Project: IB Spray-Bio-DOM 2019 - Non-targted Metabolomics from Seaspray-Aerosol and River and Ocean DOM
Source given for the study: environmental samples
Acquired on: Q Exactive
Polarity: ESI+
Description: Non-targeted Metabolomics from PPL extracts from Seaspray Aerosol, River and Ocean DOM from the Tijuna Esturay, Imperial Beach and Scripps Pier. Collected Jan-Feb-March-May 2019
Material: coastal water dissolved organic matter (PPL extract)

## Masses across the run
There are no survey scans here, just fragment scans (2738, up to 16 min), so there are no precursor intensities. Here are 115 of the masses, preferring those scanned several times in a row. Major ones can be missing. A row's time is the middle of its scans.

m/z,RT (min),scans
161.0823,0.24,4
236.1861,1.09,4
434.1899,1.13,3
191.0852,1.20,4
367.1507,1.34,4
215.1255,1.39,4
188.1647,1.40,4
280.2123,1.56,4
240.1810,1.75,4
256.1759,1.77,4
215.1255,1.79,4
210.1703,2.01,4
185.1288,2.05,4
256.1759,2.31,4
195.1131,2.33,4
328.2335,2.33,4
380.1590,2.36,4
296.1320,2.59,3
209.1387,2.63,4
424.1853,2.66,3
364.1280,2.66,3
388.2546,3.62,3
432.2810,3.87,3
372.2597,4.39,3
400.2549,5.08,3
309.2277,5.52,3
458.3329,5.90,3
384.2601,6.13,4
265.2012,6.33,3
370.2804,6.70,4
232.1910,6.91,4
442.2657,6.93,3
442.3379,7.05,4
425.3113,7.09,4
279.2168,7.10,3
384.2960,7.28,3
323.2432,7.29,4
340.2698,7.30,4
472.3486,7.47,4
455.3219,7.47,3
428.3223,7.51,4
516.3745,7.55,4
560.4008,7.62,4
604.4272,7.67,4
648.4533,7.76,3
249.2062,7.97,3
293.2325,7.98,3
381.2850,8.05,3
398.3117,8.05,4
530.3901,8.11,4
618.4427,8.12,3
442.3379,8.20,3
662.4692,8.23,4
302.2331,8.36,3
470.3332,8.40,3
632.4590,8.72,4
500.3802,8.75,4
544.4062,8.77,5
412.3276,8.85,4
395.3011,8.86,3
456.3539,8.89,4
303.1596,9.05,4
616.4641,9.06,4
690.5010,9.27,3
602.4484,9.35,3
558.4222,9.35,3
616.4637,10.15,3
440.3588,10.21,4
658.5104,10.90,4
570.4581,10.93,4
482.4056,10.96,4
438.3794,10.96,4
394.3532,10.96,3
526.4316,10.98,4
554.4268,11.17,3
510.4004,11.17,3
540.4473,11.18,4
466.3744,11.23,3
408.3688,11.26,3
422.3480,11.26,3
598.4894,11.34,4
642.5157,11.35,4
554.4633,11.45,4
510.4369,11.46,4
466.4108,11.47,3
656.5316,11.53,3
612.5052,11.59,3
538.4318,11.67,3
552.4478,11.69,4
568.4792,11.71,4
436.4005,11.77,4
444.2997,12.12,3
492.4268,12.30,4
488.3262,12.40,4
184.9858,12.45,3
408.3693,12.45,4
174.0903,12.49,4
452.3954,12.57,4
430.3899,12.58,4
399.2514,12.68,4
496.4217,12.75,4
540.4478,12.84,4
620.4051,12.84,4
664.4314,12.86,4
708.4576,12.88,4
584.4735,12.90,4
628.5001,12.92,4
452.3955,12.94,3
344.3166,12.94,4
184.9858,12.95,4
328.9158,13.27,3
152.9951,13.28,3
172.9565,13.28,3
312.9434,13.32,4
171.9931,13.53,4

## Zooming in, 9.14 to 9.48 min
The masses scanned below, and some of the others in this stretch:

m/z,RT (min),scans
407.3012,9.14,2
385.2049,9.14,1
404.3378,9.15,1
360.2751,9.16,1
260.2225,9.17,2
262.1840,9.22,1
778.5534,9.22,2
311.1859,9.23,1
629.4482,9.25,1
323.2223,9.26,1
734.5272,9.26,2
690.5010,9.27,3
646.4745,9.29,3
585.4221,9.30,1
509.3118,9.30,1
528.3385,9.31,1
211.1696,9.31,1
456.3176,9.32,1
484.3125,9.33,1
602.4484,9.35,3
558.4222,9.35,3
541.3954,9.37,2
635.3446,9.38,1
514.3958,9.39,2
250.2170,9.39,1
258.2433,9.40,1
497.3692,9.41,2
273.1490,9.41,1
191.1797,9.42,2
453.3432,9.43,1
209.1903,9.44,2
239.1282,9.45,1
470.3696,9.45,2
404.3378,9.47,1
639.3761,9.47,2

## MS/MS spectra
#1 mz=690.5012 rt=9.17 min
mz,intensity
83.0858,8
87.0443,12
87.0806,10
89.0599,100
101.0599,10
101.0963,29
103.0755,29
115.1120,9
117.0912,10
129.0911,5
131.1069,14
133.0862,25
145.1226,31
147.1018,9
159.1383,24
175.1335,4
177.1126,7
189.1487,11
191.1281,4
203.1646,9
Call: Ion C33H72NO13+, likely [M+NH4]+ of C33H68O13; structure open. Class: Organooxygen compounds.
Peaks: 83.0858 = C6H11+; 87.0443 = C4H7O2+; 87.0806 = C5H11O+; 89.0599 = C4H9O2+; 101.0599 = C5H9O2+; 101.0963 = C6H13O+; 103.0755 = C5H11O2+; 115.1120 = C7H15O+; 117.0912 = C6H13O2+; 129.0911 = C7H13O2+; 131.1069 = C7H15O2+; 145.1226 = C8H17O2+; 147.1018 = C7H15O3+; 159.1383 = C9H19O2+; 175.1335 = C9H19O3+; 177.1126 = C8H17O4+; 189.1487 = C10H21O3+; 191.1281 = C9H19O4+; 203.1646 = C11H23O3+

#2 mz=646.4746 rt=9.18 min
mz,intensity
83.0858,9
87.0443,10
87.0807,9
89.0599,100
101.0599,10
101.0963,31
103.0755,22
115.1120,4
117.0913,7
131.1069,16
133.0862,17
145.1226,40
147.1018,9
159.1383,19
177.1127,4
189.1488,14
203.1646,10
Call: Ion C31H68NO12+, likely [M+NH4]+ of C31H64O12; structure open.
Peaks: 83.0858 = C6H11+; 87.0443 = C4H7O2+; 87.0807 = C5H11O+; 89.0599 = C4H9O2+; 101.0599 = C5H9O2+; 101.0963 = C6H13O+; 103.0755 = C5H11O2+; 115.1120 = C7H15O+; 117.0913 = C6H13O2+; 131.1069 = C7H15O2+; 145.1226 = C8H17O2+; 147.1018 = C7H15O3+; 159.1383 = C9H19O2+; 177.1127 = C8H17O4+; 189.1488 = C10H21O3+; 203.1646 = C11H23O3+

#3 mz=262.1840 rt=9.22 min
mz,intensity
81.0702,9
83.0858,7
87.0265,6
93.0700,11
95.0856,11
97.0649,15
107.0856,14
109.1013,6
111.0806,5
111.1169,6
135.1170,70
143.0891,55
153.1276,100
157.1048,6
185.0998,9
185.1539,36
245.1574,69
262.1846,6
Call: Formula C13H27NO2S ([M+H]+), rings plus double bonds: 1. No structure assigned.
Peaks: 81.0702 = C6H9+; 83.0858 = C6H11+; 87.0265 = C4H7S+; 93.0700 = C7H9+; 95.0856 = C7H11+; 97.0649 = C6H9O+; 107.0856 = C8H11+; 109.1013 = C8H13+; 111.0806 = C7H11O+; 111.1169 = C8H15+; 135.1170 = C10H15+; 143.0891 = C8H15S+; 153.1276 = C10H17O+; 157.1048 = C9H17S+; 185.0998 = C10H17OS+; 185.1539 = C11H21O2+ (C2H7NS lost); 245.1574 = C13H25O2S+ (NH3 lost); 262.1846 = precursor

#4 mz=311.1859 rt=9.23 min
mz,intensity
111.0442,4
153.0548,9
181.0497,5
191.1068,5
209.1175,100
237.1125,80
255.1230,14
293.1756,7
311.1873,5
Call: Ion C17H27O5+, likely [M+H]+ of C17H26O5; structure open.
Peaks: 111.0442 = C6H7O2+; 153.0548 = C8H9O3+; 181.0497 = C9H9O4+; 191.1068 = C12H15O2+; 209.1175 = C12H17O3+; 237.1125 = C13H17O4+ (C4H10O lost); 255.1230 = C13H19O5+ (C4H8 lost); 293.1756 = C17H25O4+ (H2O lost); 311.1873 = precursor

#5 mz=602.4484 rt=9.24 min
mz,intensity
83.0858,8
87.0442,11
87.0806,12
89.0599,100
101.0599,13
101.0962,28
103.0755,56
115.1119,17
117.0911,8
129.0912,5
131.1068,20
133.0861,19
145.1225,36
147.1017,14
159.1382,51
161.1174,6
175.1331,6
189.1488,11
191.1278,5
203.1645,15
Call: Ion C29H64NO11+, likely [M+NH4]+ of C29H60O11; structure open. Class: Organooxygen compounds.
Peaks: 83.0858 = C6H11+; 87.0442 = C4H7O2+; 87.0806 = C5H11O+; 89.0599 = C4H9O2+; 101.0599 = C5H9O2+; 101.0962 = C6H13O+; 103.0755 = C5H11O2+; 115.1119 = C7H15O+; 117.0911 = C6H13O2+; 129.0912 = C7H13O2+; 131.1068 = C7H15O2+; 145.1225 = C8H17O2+; 147.1017 = C7H15O3+; 159.1382 = C9H19O2+; 161.1174 = C8H17O3+; 175.1331 = C9H19O3+; 189.1488 = C10H21O3+; 191.1278 = C9H19O4+; 203.1645 = C11H23O3+

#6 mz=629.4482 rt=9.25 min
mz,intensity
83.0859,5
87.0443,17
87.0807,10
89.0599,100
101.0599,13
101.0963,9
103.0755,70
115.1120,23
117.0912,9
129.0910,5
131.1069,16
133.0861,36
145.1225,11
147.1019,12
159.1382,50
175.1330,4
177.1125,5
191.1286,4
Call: Elutes with scan 2, and the two masses fit one molecule, C31H64O12, as [M+NH4]+ there and [M+H]+ here. The ion is then C31H65O12+.
Peaks: 83.0859 = C6H11+; 87.0443 = C4H7O2+; 87.0807 = C5H11O+; 89.0599 = C4H9O2+; 101.0599 = C5H9O2+; 101.0963 = C6H13O+; 103.0755 = C5H11O2+; 115.1120 = C7H15O+; 117.0912 = C6H13O2+; 129.0910 = C7H13O2+; 131.1069 = C7H15O2+; 145.1225 = C8H17O2+; 147.1019 = C7H15O3+; 159.1382 = C9H19O2+; 175.1330 = C9H19O3+; 177.1125 = C8H17O4+; 191.1286 = C9H19O4+

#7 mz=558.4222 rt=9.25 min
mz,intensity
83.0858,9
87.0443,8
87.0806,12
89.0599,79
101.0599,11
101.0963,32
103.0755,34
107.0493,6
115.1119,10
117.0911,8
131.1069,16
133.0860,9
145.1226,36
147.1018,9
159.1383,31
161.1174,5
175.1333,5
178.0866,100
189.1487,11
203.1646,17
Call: Ion formula C27H60NO10+; adduct and structure open. Class: Organooxygen compounds. This scan alone may not settle the call.
Peaks: 83.0858 = C6H11+; 87.0443 = C4H7O2+; 87.0806 = C5H11O+; 89.0599 = C4H9O2+; 101.0599 = C5H9O2+; 101.0963 = C6H13O+; 103.0755 = C5H11O2+; 107.0493 = C7H7O+; 115.1119 = C7H15O+; 117.0911 = C6H13O2+; 131.1069 = C7H15O2+; 145.1226 = C8H17O2+; 147.1018 = C7H15O3+; 159.1383 = C9H19O2+; 161.1174 = C8H17O3+; 175.1333 = C9H19O3+; 178.0866 = C10H12NO2+; 189.1487 = C10H21O3+; 203.1646 = C11H23O3+

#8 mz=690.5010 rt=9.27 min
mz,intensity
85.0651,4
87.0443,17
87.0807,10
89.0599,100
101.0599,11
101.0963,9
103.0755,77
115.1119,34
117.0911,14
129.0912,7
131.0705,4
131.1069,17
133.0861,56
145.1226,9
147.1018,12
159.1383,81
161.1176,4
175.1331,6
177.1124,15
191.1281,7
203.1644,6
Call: Ion C33H72NO13+, likely [M+NH4]+ of C33H68O13; structure open. Class: Organooxygen compounds.
Peaks: 85.0651 = C5H9O+; 87.0443 = C4H7O2+; 87.0807 = C5H11O+; 89.0599 = C4H9O2+; 101.0599 = C5H9O2+; 101.0963 = C6H13O+; 103.0755 = C5H11O2+; 115.1119 = C7H15O+; 117.0911 = C6H13O2+; 129.0912 = C7H13O2+; 131.0705 = C6H11O3+; 131.1069 = C7H15O2+; 145.1226 = C8H17O2+; 147.1018 = C7H15O3+; 159.1383 = C9H19O2+; 161.1176 = C8H17O3+; 175.1331 = C9H19O3+; 177.1124 = C8H17O4+; 191.1281 = C9H19O4+; 203.1644 = C11H23O3+

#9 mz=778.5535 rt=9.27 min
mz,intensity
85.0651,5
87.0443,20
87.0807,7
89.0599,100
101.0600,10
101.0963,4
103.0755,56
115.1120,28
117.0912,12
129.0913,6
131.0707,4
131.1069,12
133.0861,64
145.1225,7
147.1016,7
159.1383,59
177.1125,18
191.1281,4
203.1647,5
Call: Fragments with one fitting formula: 159.1383 C9H19O2+, 147.1016 C7H15O3+, 145.1225 C8H17O2+, 131.1069 C7H15O2+, 129.0913 C7H13O2+, 117.0912 C6H13O2+, 115.1120 C7H15O+, 103.0755 C5H11O2+, 101.0600 C5H9O2+, 89.0599 C4H9O2+, 87.0807 C5H11O+, 87.0443 C4H7O2+. Possible markers: 89.0599 (polyethylene glycol unit).

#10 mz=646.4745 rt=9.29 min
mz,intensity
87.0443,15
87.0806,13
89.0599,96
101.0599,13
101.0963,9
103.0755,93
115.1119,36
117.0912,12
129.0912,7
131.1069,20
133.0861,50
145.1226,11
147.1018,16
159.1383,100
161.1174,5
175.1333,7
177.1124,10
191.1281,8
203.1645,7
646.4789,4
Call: Ion C31H68NO12+, likely [M+NH4]+ of C31H64O12; structure open.
Peaks: 87.0443 = C4H7O2+; 87.0806 = C5H11O+; 89.0599 = C4H9O2+; 101.0599 = C5H9O2+; 101.0963 = C6H13O+; 103.0755 = C5H11O2+; 115.1119 = C7H15O+; 117.0912 = C6H13O2+; 129.0912 = C7H13O2+; 131.1069 = C7H15O2+; 145.1226 = C8H17O2+; 147.1018 = C7H15O3+; 159.1383 = C9H19O2+; 161.1174 = C8H17O3+; 175.1333 = C9H19O3+; 177.1124 = C8H17O4+; 191.1281 = C9H19O4+; 203.1645 = C11H23O3+; 646.4789 = precursor

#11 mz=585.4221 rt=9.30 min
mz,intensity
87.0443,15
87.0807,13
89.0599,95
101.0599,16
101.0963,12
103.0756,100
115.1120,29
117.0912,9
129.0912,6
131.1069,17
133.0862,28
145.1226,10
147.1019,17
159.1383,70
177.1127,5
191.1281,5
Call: Comes out with scan 5, and the two masses fit one molecule, C29H60O11, as [M+NH4]+ there and [M+H]+ here. So this ion is probably C29H61O11+.
Peaks: 87.0443 = C4H7O2+; 87.0807 = C5H11O+; 89.0599 = C4H9O2+; 101.0599 = C5H9O2+; 101.0963 = C6H13O+; 103.0756 = C5H11O2+; 115.1120 = C7H15O+; 117.0912 = C6H13O2+; 129.0912 = C7H13O2+; 131.1069 = C7H15O2+; 145.1226 = C8H17O2+; 147.1019 = C7H15O3+; 159.1383 = C9H19O2+; 177.1127 = C8H17O4+; 191.1281 = C9H19O4+

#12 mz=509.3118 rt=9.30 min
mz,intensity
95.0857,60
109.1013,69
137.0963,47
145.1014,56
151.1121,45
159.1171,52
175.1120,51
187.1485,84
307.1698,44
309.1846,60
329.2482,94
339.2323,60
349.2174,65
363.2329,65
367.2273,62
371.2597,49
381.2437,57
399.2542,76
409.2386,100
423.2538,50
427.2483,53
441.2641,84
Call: Ion C28H45O8+, likely [M+H]+ of C28H44O8; structure open.
Peaks: 95.0857 = C7H11+; 109.1013 = C8H13+; 137.0963 = C9H13O+; 145.1014 = C11H13+; 151.1121 = C10H15O+; 159.1171 = C12H15+; 175.1120 = C12H15O+; 187.1485 = C14H19+; 329.2482 = C22H33O2+; 363.2329 = C25H31O2+; 371.2597 = C24H35O3+; 381.2437 = C25H33O3+; 399.2542 = C25H35O4+; 409.2386 = C26H33O4+; 423.2538 = C27H35O4+; 427.2483 = C26H35O5+; 441.2641 = C27H37O5+

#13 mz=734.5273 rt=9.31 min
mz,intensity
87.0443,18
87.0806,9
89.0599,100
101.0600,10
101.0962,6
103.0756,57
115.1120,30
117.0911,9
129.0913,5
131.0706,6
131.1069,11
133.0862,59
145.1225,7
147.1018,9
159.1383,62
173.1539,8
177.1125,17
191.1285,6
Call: Tentative composition C35H76NO14+. This scan alone may not settle the call.
Peaks: 87.0443 = C4H7O2+; 87.0806 = C5H11O+; 89.0599 = C4H9O2+; 101.0600 = C5H9O2+; 101.0962 = C6H13O+; 103.0756 = C5H11O2+; 115.1120 = C7H15O+; 117.0911 = C6H13O2+; 129.0913 = C7H13O2+; 131.0706 = C6H11O3+; 131.1069 = C7H15O2+; 145.1225 = C8H17O2+; 147.1018 = C7H15O3+; 159.1383 = C9H19O2+; 173.1539 = C10H21O2+; 177.1125 = C8H17O4+; 191.1285 = C9H19O4+

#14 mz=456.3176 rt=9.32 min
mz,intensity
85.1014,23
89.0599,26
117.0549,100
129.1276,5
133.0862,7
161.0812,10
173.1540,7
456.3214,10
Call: Likely CCCCCCOCCOCCOCCOCCOCCOCCOCC(=O)OC (C21H42O9, [M+NH4]+). Class: Carboxylic acids and derivatives.
Peaks: 85.1014 = C6H13+ from *CCCCCC; 89.0599 = C4H9O2+; 117.0549 = C5H9O3+ from *CCOCC(=O)OC; 129.1276 = C8H17O+ from *CCOCCCCCC; 161.0812 = C7H13O4+ from *CCOCCOCC(=O)OC; 173.1540 = C10H21O2+ from *CCOCCOCCCCCC; 456.3214 = precursor
Structure candidates for C21H42O9 [M+NH4]+, most likely first: CCCCCCOCCOCCOCCOCCOCCOCCOCC(=O)OC (0.74); something else (0.26)

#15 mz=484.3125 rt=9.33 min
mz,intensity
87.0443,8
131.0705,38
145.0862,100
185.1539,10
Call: Ion C22H46NO10+, likely [M+NH4]+ of C22H42O10; structure open.
Peaks: 87.0443 = C4H7O2+; 131.0705 = C6H11O3+; 145.0862 = C7H13O3+; 185.1539 = C11H21O2+
Structure candidates for C22H42O10 [M+NH4]+, most likely first: C=CCOCCOCCOCCOCCOCCOCCOCCOCCC(=O)OCC (0.22); CCOC(=O)CCOCCOCCOCCOCCOCCOCCOC1CCCCO1 (0.11); CCOC(=O)CCOCCOCCOCCOCCOCCOCCC(=O)OC(C)(C)C (0.07); C=COCCOCCOCCOCCOCCOCCOCCOCCOCCOC=C (0.05); something else (0.55)

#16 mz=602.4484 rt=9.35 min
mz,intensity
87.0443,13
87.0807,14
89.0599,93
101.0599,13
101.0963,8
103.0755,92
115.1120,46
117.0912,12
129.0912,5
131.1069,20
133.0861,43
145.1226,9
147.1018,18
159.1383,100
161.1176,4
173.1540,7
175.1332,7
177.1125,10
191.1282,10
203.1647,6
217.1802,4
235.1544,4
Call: Ion C29H64NO11+, likely [M+NH4]+ of C29H60O11; structure open. Class: Organooxygen compounds.
Peaks: 87.0443 = C4H7O2+; 87.0807 = C5H11O+; 89.0599 = C4H9O2+; 101.0599 = C5H9O2+; 101.0963 = C6H13O+; 103.0755 = C5H11O2+; 115.1120 = C7H15O+; 117.0912 = C6H13O2+; 129.0912 = C7H13O2+; 131.1069 = C7H15O2+; 145.1226 = C8H17O2+; 147.1018 = C7H15O3+; 159.1383 = C9H19O2+; 161.1176 = C8H17O3+; 173.1540 = C10H21O2+; 175.1332 = C9H19O3+; 177.1125 = C8H17O4+; 191.1282 = C9H19O4+; 203.1647 = C11H23O3+; 217.1802 = C12H25O3+; 235.1544 = C11H23O5+

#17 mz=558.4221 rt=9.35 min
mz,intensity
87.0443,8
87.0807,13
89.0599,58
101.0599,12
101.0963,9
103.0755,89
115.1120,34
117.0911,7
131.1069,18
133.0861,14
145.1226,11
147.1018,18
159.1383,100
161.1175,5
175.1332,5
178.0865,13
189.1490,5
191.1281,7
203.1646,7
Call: Ion C27H60NO10+, likely [M+NH4]+ of C27H56O10; structure open. Class: Organooxygen compounds.
Peaks: 87.0443 = C4H7O2+; 87.0807 = C5H11O+; 89.0599 = C4H9O2+; 101.0599 = C5H9O2+; 101.0963 = C6H13O+; 103.0755 = C5H11O2+; 115.1120 = C7H15O+; 117.0911 = C6H13O2+; 131.1069 = C7H15O2+; 145.1226 = C8H17O2+; 147.1018 = C7H15O3+; 159.1383 = C9H19O2+; 161.1175 = C8H17O3+; 175.1332 = C9H19O3+; 178.0865 = C10H12NO2+; 189.1490 = C10H21O3+; 191.1281 = C9H19O4+; 203.1646 = C11H23O3+
Structure candidates for C27H56O10 [M+NH4]+, most likely first: CCCCCOCCOCCOCCOCCOCCOCCOCCOCCOCCOCCCC (0.11); something else (0.89)

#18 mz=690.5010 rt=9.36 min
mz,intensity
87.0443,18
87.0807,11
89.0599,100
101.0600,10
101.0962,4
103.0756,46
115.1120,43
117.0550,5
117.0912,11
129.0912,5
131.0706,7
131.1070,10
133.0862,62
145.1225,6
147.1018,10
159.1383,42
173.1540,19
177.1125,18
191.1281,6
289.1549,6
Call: Ion C33H72NO13+, likely [M+NH4]+ of C33H68O13; structure open. Class: Organooxygen compounds.
Peaks: 87.0443 = C4H7O2+; 87.0807 = C5H11O+; 89.0599 = C4H9O2+; 101.0600 = C5H9O2+; 101.0962 = C6H13O+; 103.0756 = C5H11O2+; 115.1120 = C7H15O+; 117.0550 = C5H9O3+; 117.0912 = C6H13O2+; 129.0912 = C7H13O2+; 131.0706 = C6H11O3+; 131.1070 = C7H15O2+; 145.1225 = C8H17O2+; 147.1018 = C7H15O3+; 159.1383 = C9H19O2+; 173.1540 = C10H21O2+; 177.1125 = C8H17O4+; 191.1281 = C9H19O4+

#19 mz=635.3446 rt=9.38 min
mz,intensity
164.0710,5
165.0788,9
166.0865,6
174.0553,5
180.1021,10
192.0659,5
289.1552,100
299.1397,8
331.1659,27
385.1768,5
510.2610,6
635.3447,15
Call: Ion C35H47N4O7+, likely [M+H]+ of C35H46N4O7; structure open. Class: Tetrapyrroles and derivatives.
Peaks: 164.0710 = C9H10NO2+; 166.0865 = C9H12NO2+; 174.0553 = C10H8NO2+; 180.1021 = C10H14NO2+; 192.0659 = C10H10NO3+; 289.1552 = C16H21N2O3+; 299.1397 = C17H19N2O3+; 331.1659 = C18H23N2O4+; 385.1768 = C21H25N2O5+; 510.2610 = C28H36N3O6+; 635.3447 = precursor

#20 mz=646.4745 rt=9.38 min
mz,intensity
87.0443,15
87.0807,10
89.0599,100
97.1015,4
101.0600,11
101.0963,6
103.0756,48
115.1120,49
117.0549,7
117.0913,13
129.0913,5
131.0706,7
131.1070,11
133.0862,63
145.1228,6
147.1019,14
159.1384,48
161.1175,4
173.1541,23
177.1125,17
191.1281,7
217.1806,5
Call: Ion C31H68NO12+, likely [M+NH4]+ of C31H64O12; structure open.
Peaks: 87.0443 = C4H7O2+; 87.0807 = C5H11O+; 89.0599 = C4H9O2+; 97.1015 = C7H13+; 101.0600 = C5H9O2+; 101.0963 = C6H13O+; 103.0756 = C5H11O2+; 115.1120 = C7H15O+; 117.0549 = C5H9O3+; 117.0913 = C6H13O2+; 129.0913 = C7H13O2+; 131.0706 = C6H11O3+; 131.1070 = C7H15O2+; 145.1228 = C8H17O2+; 147.1019 = C7H15O3+; 159.1384 = C9H19O2+; 161.1175 = C8H17O3+; 173.1541 = C10H21O2+; 177.1125 = C8H17O4+; 191.1281 = C9H19O4+; 217.1806 = C12H25O3+

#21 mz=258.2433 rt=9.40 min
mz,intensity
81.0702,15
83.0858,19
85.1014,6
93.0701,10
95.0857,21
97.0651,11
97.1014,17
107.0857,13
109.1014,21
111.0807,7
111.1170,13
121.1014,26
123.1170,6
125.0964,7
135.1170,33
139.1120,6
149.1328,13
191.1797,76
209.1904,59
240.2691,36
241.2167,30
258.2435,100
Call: Likely the lipid FA 14:1 methyl ester (C15H28O2, [M+NH4]+).
Peaks: 81.0702 = C6H9+; 83.0858 = C6H11+; 85.1014 = C6H13+; 93.0701 = C7H9+; 95.0857 = C7H11+; 97.0651 = C6H9O+; 97.1014 = C7H13+; 107.0857 = C8H11+; 109.1014 = C8H13+; 111.0807 = C7H11O+; 111.1170 = C8H15+; 121.1014 = C9H13+; 123.1170 = C9H15+; 125.0964 = C8H13O+; 135.1170 = C10H15+; 139.1120 = C9H15O+; 191.1797 = C14H23+; 209.1904 = C14H25O+; 241.2167 = C15H29O2+ (NH3 lost); 258.2435 = precursor

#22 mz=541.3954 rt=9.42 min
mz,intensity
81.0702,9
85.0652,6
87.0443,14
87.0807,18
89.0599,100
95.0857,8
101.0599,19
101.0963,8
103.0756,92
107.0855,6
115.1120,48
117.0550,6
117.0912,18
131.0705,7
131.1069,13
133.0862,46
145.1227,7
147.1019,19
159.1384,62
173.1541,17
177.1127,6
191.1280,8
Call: Elutes with scan 17, and the two masses fit one molecule, C27H56O10, as [M+NH4]+ there and [M+H]+ here. That would make the ion C27H57O10+.
Peaks: 81.0702 = C6H9+; 85.0652 = C5H9O+; 87.0443 = C4H7O2+; 87.0807 = C5H11O+; 89.0599 = C4H9O2+; 95.0857 = C7H11+; 101.0599 = C5H9O2+; 101.0963 = C6H13O+; 103.0756 = C5H11O2+; 107.0855 = C8H11+; 115.1120 = C7H15O+; 117.0550 = C5H9O3+; 117.0912 = C6H13O2+; 131.0705 = C6H11O3+; 131.1069 = C7H15O2+; 145.1227 = C8H17O2+; 147.1019 = C7H15O3+; 159.1384 = C9H19O2+; 173.1541 = C10H21O2+; 177.1127 = C8H17O4+; 191.1280 = C9H19O4+

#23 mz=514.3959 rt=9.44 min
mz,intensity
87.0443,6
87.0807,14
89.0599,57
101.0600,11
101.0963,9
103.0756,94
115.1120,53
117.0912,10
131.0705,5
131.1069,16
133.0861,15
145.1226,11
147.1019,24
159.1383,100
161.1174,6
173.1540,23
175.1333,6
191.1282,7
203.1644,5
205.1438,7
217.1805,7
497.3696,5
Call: Ion C25H56NO9+, likely [M+NH4]+ of C25H52O9; structure open. Class: Organooxygen compounds.
Peaks: 87.0443 = C4H7O2+; 87.0807 = C5H11O+; 89.0599 = C4H9O2+; 101.0600 = C5H9O2+; 101.0963 = C6H13O+; 103.0756 = C5H11O2+; 115.1120 = C7H15O+; 117.0912 = C6H13O2+; 131.0705 = C6H11O3+; 131.1069 = C7H15O2+; 145.1226 = C8H17O2+; 147.1019 = C7H15O3+; 159.1383 = C9H19O2+; 161.1174 = C8H17O3+; 173.1540 = C10H21O2+; 175.1333 = C9H19O3+; 191.1282 = C9H19O4+; 203.1644 = C11H23O3+; 205.1438 = C10H21O4+; 217.1805 = C12H25O3+; 497.3696 = C25H53O9+ (NH3 lost)

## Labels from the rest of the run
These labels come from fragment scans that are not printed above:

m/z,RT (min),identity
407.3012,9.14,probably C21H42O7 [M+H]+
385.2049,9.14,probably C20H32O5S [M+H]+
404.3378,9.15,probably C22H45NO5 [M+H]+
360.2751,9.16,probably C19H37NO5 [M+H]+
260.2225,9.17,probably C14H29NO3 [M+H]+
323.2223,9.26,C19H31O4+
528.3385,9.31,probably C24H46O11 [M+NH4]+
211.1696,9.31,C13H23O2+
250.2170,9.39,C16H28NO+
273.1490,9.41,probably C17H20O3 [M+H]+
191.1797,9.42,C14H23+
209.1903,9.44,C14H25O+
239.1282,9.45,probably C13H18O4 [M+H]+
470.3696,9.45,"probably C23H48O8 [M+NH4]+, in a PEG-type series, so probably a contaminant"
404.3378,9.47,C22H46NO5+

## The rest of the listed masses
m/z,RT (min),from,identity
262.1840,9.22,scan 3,probably C13H27NO2S [M+H]+
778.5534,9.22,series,"likely an ethoxylated polymer, one of a series with steps of C2H4O"
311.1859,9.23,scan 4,probably C17H26O5 [M+H]+
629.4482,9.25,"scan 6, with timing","probably [M+H]+ of the molecule that gives 646.4745 (C31H64O12), in a PEG-type series, so probably a contaminant"
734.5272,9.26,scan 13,"tentatively C35H76NO14+, in a PEG-type series, so probably a contaminant"
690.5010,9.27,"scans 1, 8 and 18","probably C33H68O13 [M+NH4]+, in a PEG-type series, so probably a contaminant"
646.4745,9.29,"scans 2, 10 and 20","probably C31H64O12 [M+NH4]+, in a PEG-type series, so probably a contaminant"
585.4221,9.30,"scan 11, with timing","probably [M+H]+ of the molecule that gives 602.4484 (C29H60O11), in a PEG-type series, so probably a contaminant"
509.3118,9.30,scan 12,probably C28H44O8 [M+H]+
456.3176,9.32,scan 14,"likely CCCCCCOCCOCCOCCOCCOCCOCCOCC(=O)OC, C21H42O9 [M+NH4]+, usually a lab contaminant"
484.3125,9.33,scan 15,probably C22H42O10 [M+NH4]+
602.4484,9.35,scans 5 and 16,"probably C29H60O11 [M+NH4]+, in a PEG-type series, so probably a contaminant"
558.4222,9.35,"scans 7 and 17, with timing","probably [M+NH4]+ of the molecule that gives 541.3954 (C27H56O10), in a PEG-type series, so probably a contaminant"
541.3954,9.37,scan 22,"probably C27H56O10 [M+H]+, in a PEG-type series, so probably a contaminant"
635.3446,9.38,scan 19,probably C35H46N4O7 [M+H]+
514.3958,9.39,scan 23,"probably C25H52O9 [M+NH4]+, in a PEG-type series, so probably a contaminant"
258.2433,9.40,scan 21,"likely FA 14:1 methyl ester, C15H28O2 [M+NH4]+"
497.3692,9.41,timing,"probably [M+H]+ of the molecule that gives 514.3958 (C25H52O9), in a PEG-type series, so probably a contaminant"
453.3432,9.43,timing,"probably [M+H]+ of the molecule that gives 470.3696 (C23H48O8), in a PEG-type series, so probably a contaminant"
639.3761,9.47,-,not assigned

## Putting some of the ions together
- At 9.29 min, 2 masses probably come from one molecule, C31H64O12, in a PEG-type series, so probably a contaminant: 646.4745 [M+NH4]+ and 629.4482 [M+H]+.
- At 9.35 min, 2 masses probably come from one molecule, C29H60O11, in a PEG-type series, so probably a contaminant: 602.4484 [M+NH4]+ and 585.4221 [M+H]+.
- At 9.37 min, 2 masses probably come from one molecule, C27H56O10, in a PEG-type series, so probably a contaminant: 541.3954 [M+H]+ and 558.4222 [M+NH4]+.
- At 9.39 min, 2 masses probably come from one molecule, C25H52O9, in a PEG-type series, so probably a contaminant: 514.3958 [M+NH4]+ and 497.3692 [M+H]+.
- At 9.45 min, 2 masses probably come from one molecule, C23H48O8, in a PEG-type series, so probably a contaminant: 470.3696 [M+NH4]+ and 453.3432 [M+H]+.